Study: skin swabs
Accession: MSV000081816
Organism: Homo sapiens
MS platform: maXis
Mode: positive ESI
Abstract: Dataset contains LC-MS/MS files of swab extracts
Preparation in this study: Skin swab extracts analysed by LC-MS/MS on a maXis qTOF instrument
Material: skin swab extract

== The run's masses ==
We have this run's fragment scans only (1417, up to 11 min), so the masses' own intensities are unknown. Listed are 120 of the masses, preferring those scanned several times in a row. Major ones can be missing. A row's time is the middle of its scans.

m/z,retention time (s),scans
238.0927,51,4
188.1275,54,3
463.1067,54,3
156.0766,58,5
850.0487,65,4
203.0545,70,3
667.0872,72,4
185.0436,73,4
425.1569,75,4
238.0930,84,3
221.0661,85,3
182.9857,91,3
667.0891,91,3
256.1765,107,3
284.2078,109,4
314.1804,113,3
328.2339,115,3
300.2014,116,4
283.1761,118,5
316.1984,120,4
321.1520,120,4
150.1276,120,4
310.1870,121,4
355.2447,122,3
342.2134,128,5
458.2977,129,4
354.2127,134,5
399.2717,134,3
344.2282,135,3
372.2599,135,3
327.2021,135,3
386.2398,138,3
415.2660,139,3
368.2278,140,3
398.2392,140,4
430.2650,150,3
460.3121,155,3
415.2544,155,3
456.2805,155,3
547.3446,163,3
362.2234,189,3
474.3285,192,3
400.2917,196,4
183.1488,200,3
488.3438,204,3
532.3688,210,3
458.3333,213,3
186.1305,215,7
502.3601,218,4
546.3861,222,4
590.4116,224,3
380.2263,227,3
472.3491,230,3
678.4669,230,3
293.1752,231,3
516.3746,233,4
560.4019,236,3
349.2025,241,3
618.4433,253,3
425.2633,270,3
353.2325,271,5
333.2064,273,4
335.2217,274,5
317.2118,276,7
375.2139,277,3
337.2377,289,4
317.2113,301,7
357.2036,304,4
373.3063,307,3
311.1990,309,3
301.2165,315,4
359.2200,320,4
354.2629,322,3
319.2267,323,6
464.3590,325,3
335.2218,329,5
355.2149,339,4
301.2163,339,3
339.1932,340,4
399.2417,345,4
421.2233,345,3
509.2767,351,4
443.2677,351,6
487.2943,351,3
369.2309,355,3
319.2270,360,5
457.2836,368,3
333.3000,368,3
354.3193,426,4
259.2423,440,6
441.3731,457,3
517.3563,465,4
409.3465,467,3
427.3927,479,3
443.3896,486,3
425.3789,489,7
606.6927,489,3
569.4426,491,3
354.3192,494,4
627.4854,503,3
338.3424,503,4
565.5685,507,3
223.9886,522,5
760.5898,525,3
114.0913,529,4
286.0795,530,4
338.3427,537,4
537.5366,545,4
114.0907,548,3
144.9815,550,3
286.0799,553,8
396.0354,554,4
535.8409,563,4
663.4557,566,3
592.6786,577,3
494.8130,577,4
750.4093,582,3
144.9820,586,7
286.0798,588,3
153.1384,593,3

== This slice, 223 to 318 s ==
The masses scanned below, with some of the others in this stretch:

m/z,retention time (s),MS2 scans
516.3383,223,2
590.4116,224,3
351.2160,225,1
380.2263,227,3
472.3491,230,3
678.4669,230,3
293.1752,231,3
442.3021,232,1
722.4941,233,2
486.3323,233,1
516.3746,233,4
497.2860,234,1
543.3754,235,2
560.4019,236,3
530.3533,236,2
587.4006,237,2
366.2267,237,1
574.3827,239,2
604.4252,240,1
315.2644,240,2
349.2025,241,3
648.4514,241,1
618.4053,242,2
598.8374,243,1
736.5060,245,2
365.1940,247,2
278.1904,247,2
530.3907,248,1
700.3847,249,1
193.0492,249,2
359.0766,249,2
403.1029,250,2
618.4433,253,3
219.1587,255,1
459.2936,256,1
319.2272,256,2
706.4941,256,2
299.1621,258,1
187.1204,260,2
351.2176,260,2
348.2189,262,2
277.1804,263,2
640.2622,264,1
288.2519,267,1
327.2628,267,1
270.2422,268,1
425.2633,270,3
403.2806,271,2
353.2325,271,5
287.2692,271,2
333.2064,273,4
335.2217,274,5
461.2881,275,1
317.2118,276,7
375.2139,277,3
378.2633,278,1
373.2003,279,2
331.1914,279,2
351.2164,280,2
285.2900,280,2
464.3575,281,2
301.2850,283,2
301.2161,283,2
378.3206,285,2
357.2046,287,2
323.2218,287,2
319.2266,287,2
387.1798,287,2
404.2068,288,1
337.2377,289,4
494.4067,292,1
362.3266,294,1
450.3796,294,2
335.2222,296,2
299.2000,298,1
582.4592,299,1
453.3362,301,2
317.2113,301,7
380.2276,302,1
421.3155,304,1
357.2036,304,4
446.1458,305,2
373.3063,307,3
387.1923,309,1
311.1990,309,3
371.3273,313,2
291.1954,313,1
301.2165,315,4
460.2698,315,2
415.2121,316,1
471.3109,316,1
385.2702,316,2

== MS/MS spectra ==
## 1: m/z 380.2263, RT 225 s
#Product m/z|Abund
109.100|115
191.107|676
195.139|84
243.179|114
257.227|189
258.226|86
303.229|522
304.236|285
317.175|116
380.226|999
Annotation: Ranked ion formulas (unconfirmed): C21H34NO3S+ 0.23. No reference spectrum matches.

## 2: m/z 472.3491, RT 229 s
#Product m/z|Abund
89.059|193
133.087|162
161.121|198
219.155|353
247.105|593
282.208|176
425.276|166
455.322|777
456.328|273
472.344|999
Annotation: Precursor loses NH3 to 455.322. Fragments with one fitting formula: 89.059 C4H9O2+. Commonly read as 89.059 (polyethylene glycol unit), though other structures fit. Formula: undetermined. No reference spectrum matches.

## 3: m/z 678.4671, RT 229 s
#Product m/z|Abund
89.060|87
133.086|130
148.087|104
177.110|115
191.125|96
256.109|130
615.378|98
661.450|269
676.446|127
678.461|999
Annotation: Fragments with one fitting formula: 89.060 C4H9O2+. Commonly read as 89.060 (polyethylene glycol unit), though other structures fit. Ranked ion formulas (unconfirmed): C35H69NO9P+ 0.15. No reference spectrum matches.

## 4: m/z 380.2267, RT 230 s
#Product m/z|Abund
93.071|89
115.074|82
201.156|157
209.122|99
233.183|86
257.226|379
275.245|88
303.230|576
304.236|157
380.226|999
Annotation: Fragments with one fitting formula: 93.071 C7H9+. Ranked ion formulas (unconfirmed): C21H34NO3S+ 0.11. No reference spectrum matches.

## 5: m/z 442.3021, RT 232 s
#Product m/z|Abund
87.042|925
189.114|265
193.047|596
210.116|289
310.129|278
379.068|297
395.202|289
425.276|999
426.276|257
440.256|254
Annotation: Precursor loses NH3 to 425.276. Fragments with one fitting formula: 87.042 C4H7O2+. Ranked ion formulas (unconfirmed): C26H40N3O3+ 0.13. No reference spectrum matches.

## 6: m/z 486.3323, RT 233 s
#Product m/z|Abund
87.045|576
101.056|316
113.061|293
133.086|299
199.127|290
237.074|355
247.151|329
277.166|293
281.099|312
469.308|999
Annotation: Precursor loses NH3 to 469.308. Fragments with one fitting formula: 87.045 C4H7O2+. Formula: undetermined. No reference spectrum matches.

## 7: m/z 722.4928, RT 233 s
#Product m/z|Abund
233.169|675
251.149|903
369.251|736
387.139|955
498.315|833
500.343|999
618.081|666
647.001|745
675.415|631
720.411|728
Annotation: Ranked ion formulas (unconfirmed): C37H73NO10P+ 0.10. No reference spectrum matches.

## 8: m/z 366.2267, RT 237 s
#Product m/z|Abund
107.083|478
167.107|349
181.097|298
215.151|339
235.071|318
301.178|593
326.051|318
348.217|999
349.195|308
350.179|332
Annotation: Best ion formula, uncertain: C20H32NO5+. Much of the strong signal is not assigned to this ion.

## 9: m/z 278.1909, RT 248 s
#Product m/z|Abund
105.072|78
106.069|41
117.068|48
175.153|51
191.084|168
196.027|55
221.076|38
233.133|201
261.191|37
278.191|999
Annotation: The ion is C20H24N+.
Peak formulas, by exact mass:
- 278.191 C20H24N+ precursor
- 233.133 C18H17+ loss of C2H7N
- 191.084 C15H11+ loss of C5H13N
- 105.072 C8H9+

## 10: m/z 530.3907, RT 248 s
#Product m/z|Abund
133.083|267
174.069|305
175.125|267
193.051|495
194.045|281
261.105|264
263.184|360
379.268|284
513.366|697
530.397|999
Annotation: Precursor loses NH3 to 513.366. Formula: undetermined. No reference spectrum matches.

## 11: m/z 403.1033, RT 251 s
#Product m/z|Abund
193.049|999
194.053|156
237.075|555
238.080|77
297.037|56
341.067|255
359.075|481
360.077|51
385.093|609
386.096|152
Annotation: The ion is C20H19O9+. Class: Benzene and substituted derivatives.
Peak formulas, by exact mass:
- 385.093 C20H17O8+ loss of H2O
- 359.075 C18H15O8+ loss of C2H4O
- 341.067 C18H13O7+ loss of C2H6O2
- 297.037 C16H9O6+
- 237.075 C12H13O5+
- 193.049 C10H9O4+

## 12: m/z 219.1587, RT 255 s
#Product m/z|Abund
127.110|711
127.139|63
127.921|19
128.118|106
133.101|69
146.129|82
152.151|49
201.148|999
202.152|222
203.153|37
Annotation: Tentatively the lipid MG 8:0 (C11H22O4, [M+H]+).
Peak formulas, by exact mass:
- 201.148 C11H21O3+ loss of H2O
- 133.101 C10H13+
- 127.110 C8H15O+ loss of C3H8O3

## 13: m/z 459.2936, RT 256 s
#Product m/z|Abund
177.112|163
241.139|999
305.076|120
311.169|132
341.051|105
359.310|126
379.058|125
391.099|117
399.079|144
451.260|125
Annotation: Comes out with scan 12, and together they fit one molecule, C11H22O4, as [M+H]+ there and [2M+Na]+ here. Tentatively the lipid MG 8:0 (C11H22O4, [2M+Na]+). Another ion of the same compound would help confirm this.
Peak formulas, by exact mass:
- 311.169 C13H27O8+
- 241.139 C11H22NaO4+
- 177.112 C8H17O4+

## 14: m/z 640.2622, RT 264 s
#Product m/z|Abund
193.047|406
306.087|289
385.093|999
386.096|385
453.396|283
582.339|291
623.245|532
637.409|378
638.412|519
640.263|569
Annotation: Formula: undetermined. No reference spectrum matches.

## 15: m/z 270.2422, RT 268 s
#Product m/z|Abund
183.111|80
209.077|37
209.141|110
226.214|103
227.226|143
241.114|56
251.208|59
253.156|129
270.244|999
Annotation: Best ion formula, uncertain: C16H32NO2+.

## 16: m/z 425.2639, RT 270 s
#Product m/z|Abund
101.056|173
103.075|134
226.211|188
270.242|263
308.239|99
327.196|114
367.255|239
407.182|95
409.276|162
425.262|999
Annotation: Best ion formula, uncertain: C20H38N2NaO6+. This scan alone may not settle the call.

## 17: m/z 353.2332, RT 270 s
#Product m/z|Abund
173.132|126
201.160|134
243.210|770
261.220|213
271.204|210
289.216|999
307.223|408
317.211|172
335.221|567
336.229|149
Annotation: Best ion formula, uncertain: C20H33O5+.
Peak formulas, by exact mass:
- 335.221 C20H31O4+ loss of H2O
- 317.211 C20H29O3+ loss of 2 H2O
- 307.223 C19H31O3+ loss of CH2O2
- 289.216 C19H29O2+ loss of CH2O2 + H2O
- 271.204 C19H27O+
- 261.220 C18H29O+ loss of C2H4O4
- 243.210 C18H27+
- 173.132 C13H17+

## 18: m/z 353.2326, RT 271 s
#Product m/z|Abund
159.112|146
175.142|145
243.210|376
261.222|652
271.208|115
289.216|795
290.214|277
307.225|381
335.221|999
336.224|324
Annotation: Likely formula C20H32O5 ([M+H]+, ion C20H33O5+).
Peak formulas, by exact mass:
- 335.221 C20H31O4+ loss of H2O
- 307.225 C19H31O3+ loss of CH2O2
- 289.216 C19H29O2+ loss of CH2O2 + H2O
- 271.208 C19H27O+
- 261.222 C18H29O+ loss of C2H4O4
- 243.210 C18H27+

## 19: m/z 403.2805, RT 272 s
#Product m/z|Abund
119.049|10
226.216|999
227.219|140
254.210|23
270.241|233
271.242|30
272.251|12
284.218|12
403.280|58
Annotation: Best ion formula, uncertain: C20H39N2O6+. Class: Carboxylic acids and derivatives.
Possible structures for C20H38N2O6 [M+H]+ (probability):
- 28% CCCCCCCCCCCC(=O)N(CCO)CCN(CC(=O)O)CC(=O)O
- 10% CCCCCCCCCCCC(=O)NCCN(CCOCC(=O)O)CC(=O)O
- 62% not listed
Peak formulas, by exact mass:
- 403.280 C20H39N2O6+ precursor
- 270.241 C16H32NO2+
- 226.216 C14H28NO+

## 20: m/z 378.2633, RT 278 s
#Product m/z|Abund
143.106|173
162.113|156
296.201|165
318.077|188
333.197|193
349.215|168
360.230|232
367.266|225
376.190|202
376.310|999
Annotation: Best ion formula, uncertain: C22H36NO4+. Much of the strong signal is not assigned to this ion.

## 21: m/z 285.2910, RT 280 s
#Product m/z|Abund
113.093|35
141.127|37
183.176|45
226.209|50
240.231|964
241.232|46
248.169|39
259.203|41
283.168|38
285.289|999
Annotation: Likely formula C17H36N2O ([M+H]+, ion C17H37N2O+). This scan alone may not settle the call.
Possible structures for C17H36N2O [M+H]+ (probability):
- 11% N-[3-(Dimethylamino)propyl]dodecanamide, CCCCCCCCCCCC(=O)NCCCN(C)C
- 3% N-[2-(dimethylamino)ethyl]tridecanamide, CCCCCCCCCCCCC(=O)NCCN(C)C
- 86% not listed
Peak formulas, by exact mass:
- 285.289 C17H37N2O+ precursor
- 240.231 C15H30NO+ loss of C2H7N
- 183.176 C12H23O+

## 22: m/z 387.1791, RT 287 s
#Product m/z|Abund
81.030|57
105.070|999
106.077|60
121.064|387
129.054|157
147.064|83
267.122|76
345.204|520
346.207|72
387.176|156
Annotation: [M+H]+ of C22H26O6; best candidate, uncertain: Cc1ccc(C2OC3COC(c4ccc(C)cc4)OC3C(C(O)CO)O2)cc1.
Possible structures for C22H26O6 [M+H]+ (probability):
- 51% Cc1ccc(C2OC3COC(c4ccc(C)cc4)OC3C(C(O)CO)O2)cc1
- 49% not listed
Peak formulas, by exact mass:
- 387.176 C22H27O6+ precursor
- 267.122 C14H19O5+
- 147.064 C6H11O4+
- 129.054 C6H9O3+
- 121.064 C8H9O+
- 105.070 C8H9+

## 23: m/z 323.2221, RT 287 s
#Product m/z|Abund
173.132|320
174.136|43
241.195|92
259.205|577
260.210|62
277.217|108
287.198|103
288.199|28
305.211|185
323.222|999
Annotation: Likely formula C19H30O4 ([M+H]+, ion C19H31O4+).
Peak formulas, by exact mass:
- 323.222 C19H31O4+ precursor
- 305.211 C19H29O3+ loss of H2O
- 287.198 C19H27O2+ loss of 2 H2O
- 277.217 C18H29O2+ loss of CH2O2
- 259.205 C18H27O+ loss of CH2O2 + H2O
- 241.195 C18H25+
- 173.132 C13H17+

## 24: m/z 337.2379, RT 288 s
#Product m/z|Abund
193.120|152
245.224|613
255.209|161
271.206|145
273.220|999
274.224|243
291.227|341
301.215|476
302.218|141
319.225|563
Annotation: Likely formula C20H32O4 ([M+H]+, ion C20H33O4+).
Peak formulas, by exact mass:
- 319.225 C20H31O3+ loss of H2O
- 301.215 C20H29O2+ loss of 2 H2O
- 273.220 C19H29O+ loss of CH2O2 + H2O
- 271.206 C19H27O+
- 255.209 C19H27+
- 245.224 C18H29+ loss of C2H4O4
- 193.120 C12H17O2+

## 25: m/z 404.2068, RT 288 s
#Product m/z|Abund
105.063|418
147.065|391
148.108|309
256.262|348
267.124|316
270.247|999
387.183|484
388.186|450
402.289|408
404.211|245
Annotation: Elutes with scan 22, and together they fit one molecule, C22H26O6, as [M+H]+ there and [M+NH4]+ here. Going by this scan only: Precursor loses NH3 to 387.183. Formula: undetermined. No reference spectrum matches.

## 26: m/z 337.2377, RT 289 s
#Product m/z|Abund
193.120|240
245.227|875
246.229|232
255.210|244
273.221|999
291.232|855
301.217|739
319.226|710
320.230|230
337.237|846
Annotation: Level 3: related to the [M+H]+ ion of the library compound, C=CC1(C)CC(O)C2(CCC3C(C)(C(=O)O)CCCC3(C)C2=O)C1, with +H2 (+2.0157 Da). Ion C20H33O4+, neutral C20H32O4. The formula is firmer than the structure.
Peak formulas, by exact mass:
- 337.237 C20H33O4+ precursor
- 319.226 C20H31O3+ loss of H2O
- 301.217 C20H29O2+ loss of 2 H2O
- 291.232 C19H31O2+ loss of CH2O2
- 273.221 C19H29O+ loss of CH2O2 + H2O
- 255.210 C19H27+
- 245.227 C18H29+ loss of C2H4O4
- 193.120 C12H17O2+

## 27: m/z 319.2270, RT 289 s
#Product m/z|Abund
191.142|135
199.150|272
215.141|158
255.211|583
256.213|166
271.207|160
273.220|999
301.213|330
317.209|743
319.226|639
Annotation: Appears at about the same time as scan 24, and together they fit one molecule, C20H32O4, as [M+H]+ there and [M+H-H2O]+ here. So this ion is probably C20H31O3+.
Peak formulas, by exact mass:
- 319.226 C20H31O3+ precursor
- 301.213 C20H29O2+ loss of H2O
- 273.220 C19H29O+ loss of CH2O2
- 271.207 C19H27O+ loss of CH4O2
- 255.211 C19H27+ loss of CH2O2 + H2O
- 215.141 C15H19O+
- 191.142 C13H19O+

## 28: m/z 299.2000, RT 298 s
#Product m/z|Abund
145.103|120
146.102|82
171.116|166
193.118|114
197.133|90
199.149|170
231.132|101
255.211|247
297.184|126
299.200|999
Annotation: Best ion formula, uncertain: C20H27O2+.

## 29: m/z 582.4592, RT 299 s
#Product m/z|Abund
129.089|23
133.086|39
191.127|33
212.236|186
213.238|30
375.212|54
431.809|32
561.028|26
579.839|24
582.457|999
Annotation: Formula: undetermined. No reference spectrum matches.

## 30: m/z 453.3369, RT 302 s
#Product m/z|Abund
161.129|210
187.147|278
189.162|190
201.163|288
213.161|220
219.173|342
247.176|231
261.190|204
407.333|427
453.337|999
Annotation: The ion is C30H45O3+.
Peak formulas, by exact mass:
- 453.337 C30H45O3+ precursor
- 407.333 C29H43O+ loss of CH2O2
- 219.173 C15H23O+
- 213.161 C16H21+
- 201.163 C15H21+
- 189.162 C14H21+
- 187.147 C14H19+

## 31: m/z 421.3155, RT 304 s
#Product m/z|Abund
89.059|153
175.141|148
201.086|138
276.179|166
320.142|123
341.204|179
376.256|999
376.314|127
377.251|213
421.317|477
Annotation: Precursor loses C2H7N to 376.256. Fragments with one fitting formula: 89.059 C4H9O2+. Commonly read as 89.059 (polyethylene glycol unit), though other structures fit. Formula: undetermined. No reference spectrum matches.

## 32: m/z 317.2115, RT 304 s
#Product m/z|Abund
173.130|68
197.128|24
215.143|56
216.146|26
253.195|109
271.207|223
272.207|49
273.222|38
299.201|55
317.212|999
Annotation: The ion is C20H29O3+. Class: Prenol lipids.
Peak formulas, by exact mass:
- 317.212 C20H29O3+ precursor
- 299.201 C20H27O2+ loss of H2O
- 273.222 C19H29O+ loss of CO2
- 271.207 C19H27O+ loss of CH2O2
- 253.195 C19H25+ loss of CH2O2 + H2O
- 215.143 C15H19O+
- 173.130 C13H17+

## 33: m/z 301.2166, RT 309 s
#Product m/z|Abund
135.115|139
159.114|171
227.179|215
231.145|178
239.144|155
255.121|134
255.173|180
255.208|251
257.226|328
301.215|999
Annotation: The ion is C20H29O2+.
Peak formulas, by exact mass:
- 301.215 C20H29O2+ precursor
- 257.226 C19H29+ loss of CO2
- 255.208 C19H27+ loss of CH2O2
- 255.173 C18H23O+ loss of C2H6O
- 239.144 C17H19O+
- 227.179 C17H23+ loss of C3H6O2
- 135.115 C10H15+

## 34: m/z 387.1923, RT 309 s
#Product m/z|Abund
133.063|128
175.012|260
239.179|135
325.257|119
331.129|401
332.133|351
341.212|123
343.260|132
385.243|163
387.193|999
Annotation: Precursor loses C4H8 to 331.129. Ranked ion formulas (unconfirmed): C21H27N2O5+ 0.09. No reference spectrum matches.

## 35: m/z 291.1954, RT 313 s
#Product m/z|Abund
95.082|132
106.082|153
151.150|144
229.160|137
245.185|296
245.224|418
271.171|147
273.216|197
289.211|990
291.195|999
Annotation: Best ion formula, uncertain: C18H27O3+. This scan alone may not settle the call. Much of the strong signal is not assigned to this ion.

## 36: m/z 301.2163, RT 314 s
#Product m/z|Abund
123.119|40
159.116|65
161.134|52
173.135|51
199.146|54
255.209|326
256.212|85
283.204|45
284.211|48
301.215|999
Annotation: The ion is C20H29O2+.
Peak formulas, by exact mass:
- 301.215 C20H29O2+ precursor
- 283.204 C20H27O+ loss of H2O
- 255.209 C19H27+ loss of CH2O2
- 199.146 C15H19+
- 161.134 C12H17+
- 159.116 C12H15+
- 123.119 C9H15+

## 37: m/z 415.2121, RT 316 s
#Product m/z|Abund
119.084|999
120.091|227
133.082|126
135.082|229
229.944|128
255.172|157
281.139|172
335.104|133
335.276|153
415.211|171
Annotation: Best ion formula, uncertain: C24H31O6+.
Peak formulas, by exact mass:
- 415.211 C24H31O6+ precursor
- 281.139 C15H21O5+
- 255.172 C18H23O+
- 135.082 C9H11O+
- 119.084 C9H11+

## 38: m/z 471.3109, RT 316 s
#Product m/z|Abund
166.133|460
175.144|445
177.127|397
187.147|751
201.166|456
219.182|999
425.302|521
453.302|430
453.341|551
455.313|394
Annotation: Best ion formula, uncertain: C29H43O5+. Another ion of the same compound would help confirm this. Much of the strong signal is not assigned to this ion.

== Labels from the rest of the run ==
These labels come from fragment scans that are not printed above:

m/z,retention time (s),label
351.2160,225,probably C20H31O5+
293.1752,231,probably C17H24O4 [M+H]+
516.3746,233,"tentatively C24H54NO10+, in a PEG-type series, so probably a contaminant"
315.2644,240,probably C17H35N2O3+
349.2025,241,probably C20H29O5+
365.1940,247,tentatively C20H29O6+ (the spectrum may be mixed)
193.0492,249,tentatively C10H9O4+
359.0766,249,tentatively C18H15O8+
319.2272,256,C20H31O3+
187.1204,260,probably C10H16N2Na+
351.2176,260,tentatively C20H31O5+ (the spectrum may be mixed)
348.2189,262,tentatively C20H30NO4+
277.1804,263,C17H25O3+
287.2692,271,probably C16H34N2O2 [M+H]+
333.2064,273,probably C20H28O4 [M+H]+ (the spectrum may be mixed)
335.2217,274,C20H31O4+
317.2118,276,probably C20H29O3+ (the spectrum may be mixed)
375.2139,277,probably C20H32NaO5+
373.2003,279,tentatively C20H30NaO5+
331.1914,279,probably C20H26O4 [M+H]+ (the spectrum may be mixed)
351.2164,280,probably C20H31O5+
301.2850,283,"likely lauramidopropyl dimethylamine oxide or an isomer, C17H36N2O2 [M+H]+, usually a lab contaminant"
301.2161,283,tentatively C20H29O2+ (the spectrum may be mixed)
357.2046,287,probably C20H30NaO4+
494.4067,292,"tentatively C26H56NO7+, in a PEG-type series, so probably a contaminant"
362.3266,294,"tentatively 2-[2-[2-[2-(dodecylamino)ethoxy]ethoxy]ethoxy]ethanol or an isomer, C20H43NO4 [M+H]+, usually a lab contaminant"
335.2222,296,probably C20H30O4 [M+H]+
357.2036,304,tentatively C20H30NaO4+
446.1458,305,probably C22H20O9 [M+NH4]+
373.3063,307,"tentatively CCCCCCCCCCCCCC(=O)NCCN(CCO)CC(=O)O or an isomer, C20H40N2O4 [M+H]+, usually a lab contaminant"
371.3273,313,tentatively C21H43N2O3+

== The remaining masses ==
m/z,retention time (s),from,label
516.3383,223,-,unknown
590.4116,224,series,"probably a PEG-type polymer or detergent, one of a series with steps of C2H4O"
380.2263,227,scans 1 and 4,unknown
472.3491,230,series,"probably a PEG-type polymer or detergent, one of a series with steps of C2H4O"
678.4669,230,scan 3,unknown
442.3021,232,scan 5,unknown
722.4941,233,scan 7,unknown
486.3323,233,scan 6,unknown
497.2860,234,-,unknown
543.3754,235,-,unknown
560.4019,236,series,"probably a PEG-type polymer or detergent, one of a series with steps of C2H4O"
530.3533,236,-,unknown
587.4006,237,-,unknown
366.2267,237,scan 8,tentatively C20H32NO5+ (the spectrum may be mixed)
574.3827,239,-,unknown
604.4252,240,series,"probably a PEG-type polymer or detergent, one of a series with steps of C2H4O"
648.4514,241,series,"probably a PEG-type polymer or detergent, one of a series with steps of C2H4O"
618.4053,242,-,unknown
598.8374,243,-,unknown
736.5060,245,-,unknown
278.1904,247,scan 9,C20H24N+
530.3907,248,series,"probably a PEG-type polymer or detergent, one of a series with steps of C2H4O"
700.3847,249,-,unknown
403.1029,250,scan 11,C20H19O9+
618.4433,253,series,"probably a PEG-type polymer or detergent, one of a series with steps of C2H4O"
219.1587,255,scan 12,"tentatively MG 8:0, C11H22O4 [M+H]+"
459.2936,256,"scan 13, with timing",probably [2M+Na]+ of the molecule that gives 219.1587 (tentatively MG 8:0)
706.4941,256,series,"probably a PEG-type polymer or detergent, one of a series with steps of C2H4O"
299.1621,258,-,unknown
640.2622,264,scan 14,unknown
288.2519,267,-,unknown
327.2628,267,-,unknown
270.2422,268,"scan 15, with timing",probably [M+H-NH3]+ of the molecule that gives 287.2692 (C16H34N2O2)
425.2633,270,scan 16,tentatively C20H38N2NaO6+
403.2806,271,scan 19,tentatively C20H39N2O6+
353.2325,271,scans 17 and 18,probably C20H32O5 [M+H]+
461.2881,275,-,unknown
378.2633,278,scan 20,tentatively C22H36NO4+ (the spectrum may be mixed)
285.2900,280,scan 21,probably C17H36N2O [M+H]+
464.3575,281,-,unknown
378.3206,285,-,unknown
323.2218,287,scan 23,probably C19H30O4 [M+H]+
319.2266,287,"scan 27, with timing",probably [M+H-H2O]+ of the molecule that gives 337.2377 (C20H32O4)
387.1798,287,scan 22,"tentatively Cc1ccc(C2OC3COC(c4ccc(C)cc4)OC3C(C(O)CO)O2)cc1, C22H26O6 [M+H]+"
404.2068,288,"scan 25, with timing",probably [M+NH4]+ of the molecule that gives 387.1798 (C22H26O6)
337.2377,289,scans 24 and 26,probably C20H32O4 [M+H]+
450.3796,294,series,"probably a PEG-type polymer or detergent, one of a series with steps of C2H4O"
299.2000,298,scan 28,tentatively C20H27O2+
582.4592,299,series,"probably a PEG-type polymer or detergent, one of a series with steps of C2H4O"
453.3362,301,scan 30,C30H45O3+
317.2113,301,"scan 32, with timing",probably [M+H-H2O]+ of the molecule that gives 335.2222 (C20H30O4)
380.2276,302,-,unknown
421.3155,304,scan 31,unknown
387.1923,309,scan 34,unknown
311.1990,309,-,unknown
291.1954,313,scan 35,tentatively C18H27O3+ (the spectrum may be mixed)
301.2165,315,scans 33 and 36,C20H29O2+
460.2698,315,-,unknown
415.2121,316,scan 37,tentatively C24H31O6+
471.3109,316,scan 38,tentatively C29H43O5+ (the spectrum may be mixed)
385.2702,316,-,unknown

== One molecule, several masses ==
- At 255 s, 2 masses probably come from one molecule, tentatively MG 8:0 (C11H22O4): 219.1587 [M+H]+ and 459.2936 [2M+Na]+.
- At 271 s, 2 masses probably come from one molecule, C16H34N2O2: 287.2692 [M+H]+ and 270.2422 [M+H-NH3]+.
- At 287 s, 2 masses probably come from one molecule, tentatively Cc1ccc(C2OC3COC(c4ccc(C)cc4)OC3C(C(O)CO)O2)cc1 (C22H26O6): 387.1798 [M+H]+ and 404.2068 [M+NH4]+.
- At 289 s, 2 masses probably come from one molecule, C20H32O4: 337.2377 [M+H]+ and 319.2266 [M+H-H2O]+.
- At 296 s, 2 masses probably come from one molecule, C20H30O4: 335.2222 [M+H]+ and 317.2113 [M+H-H2O]+.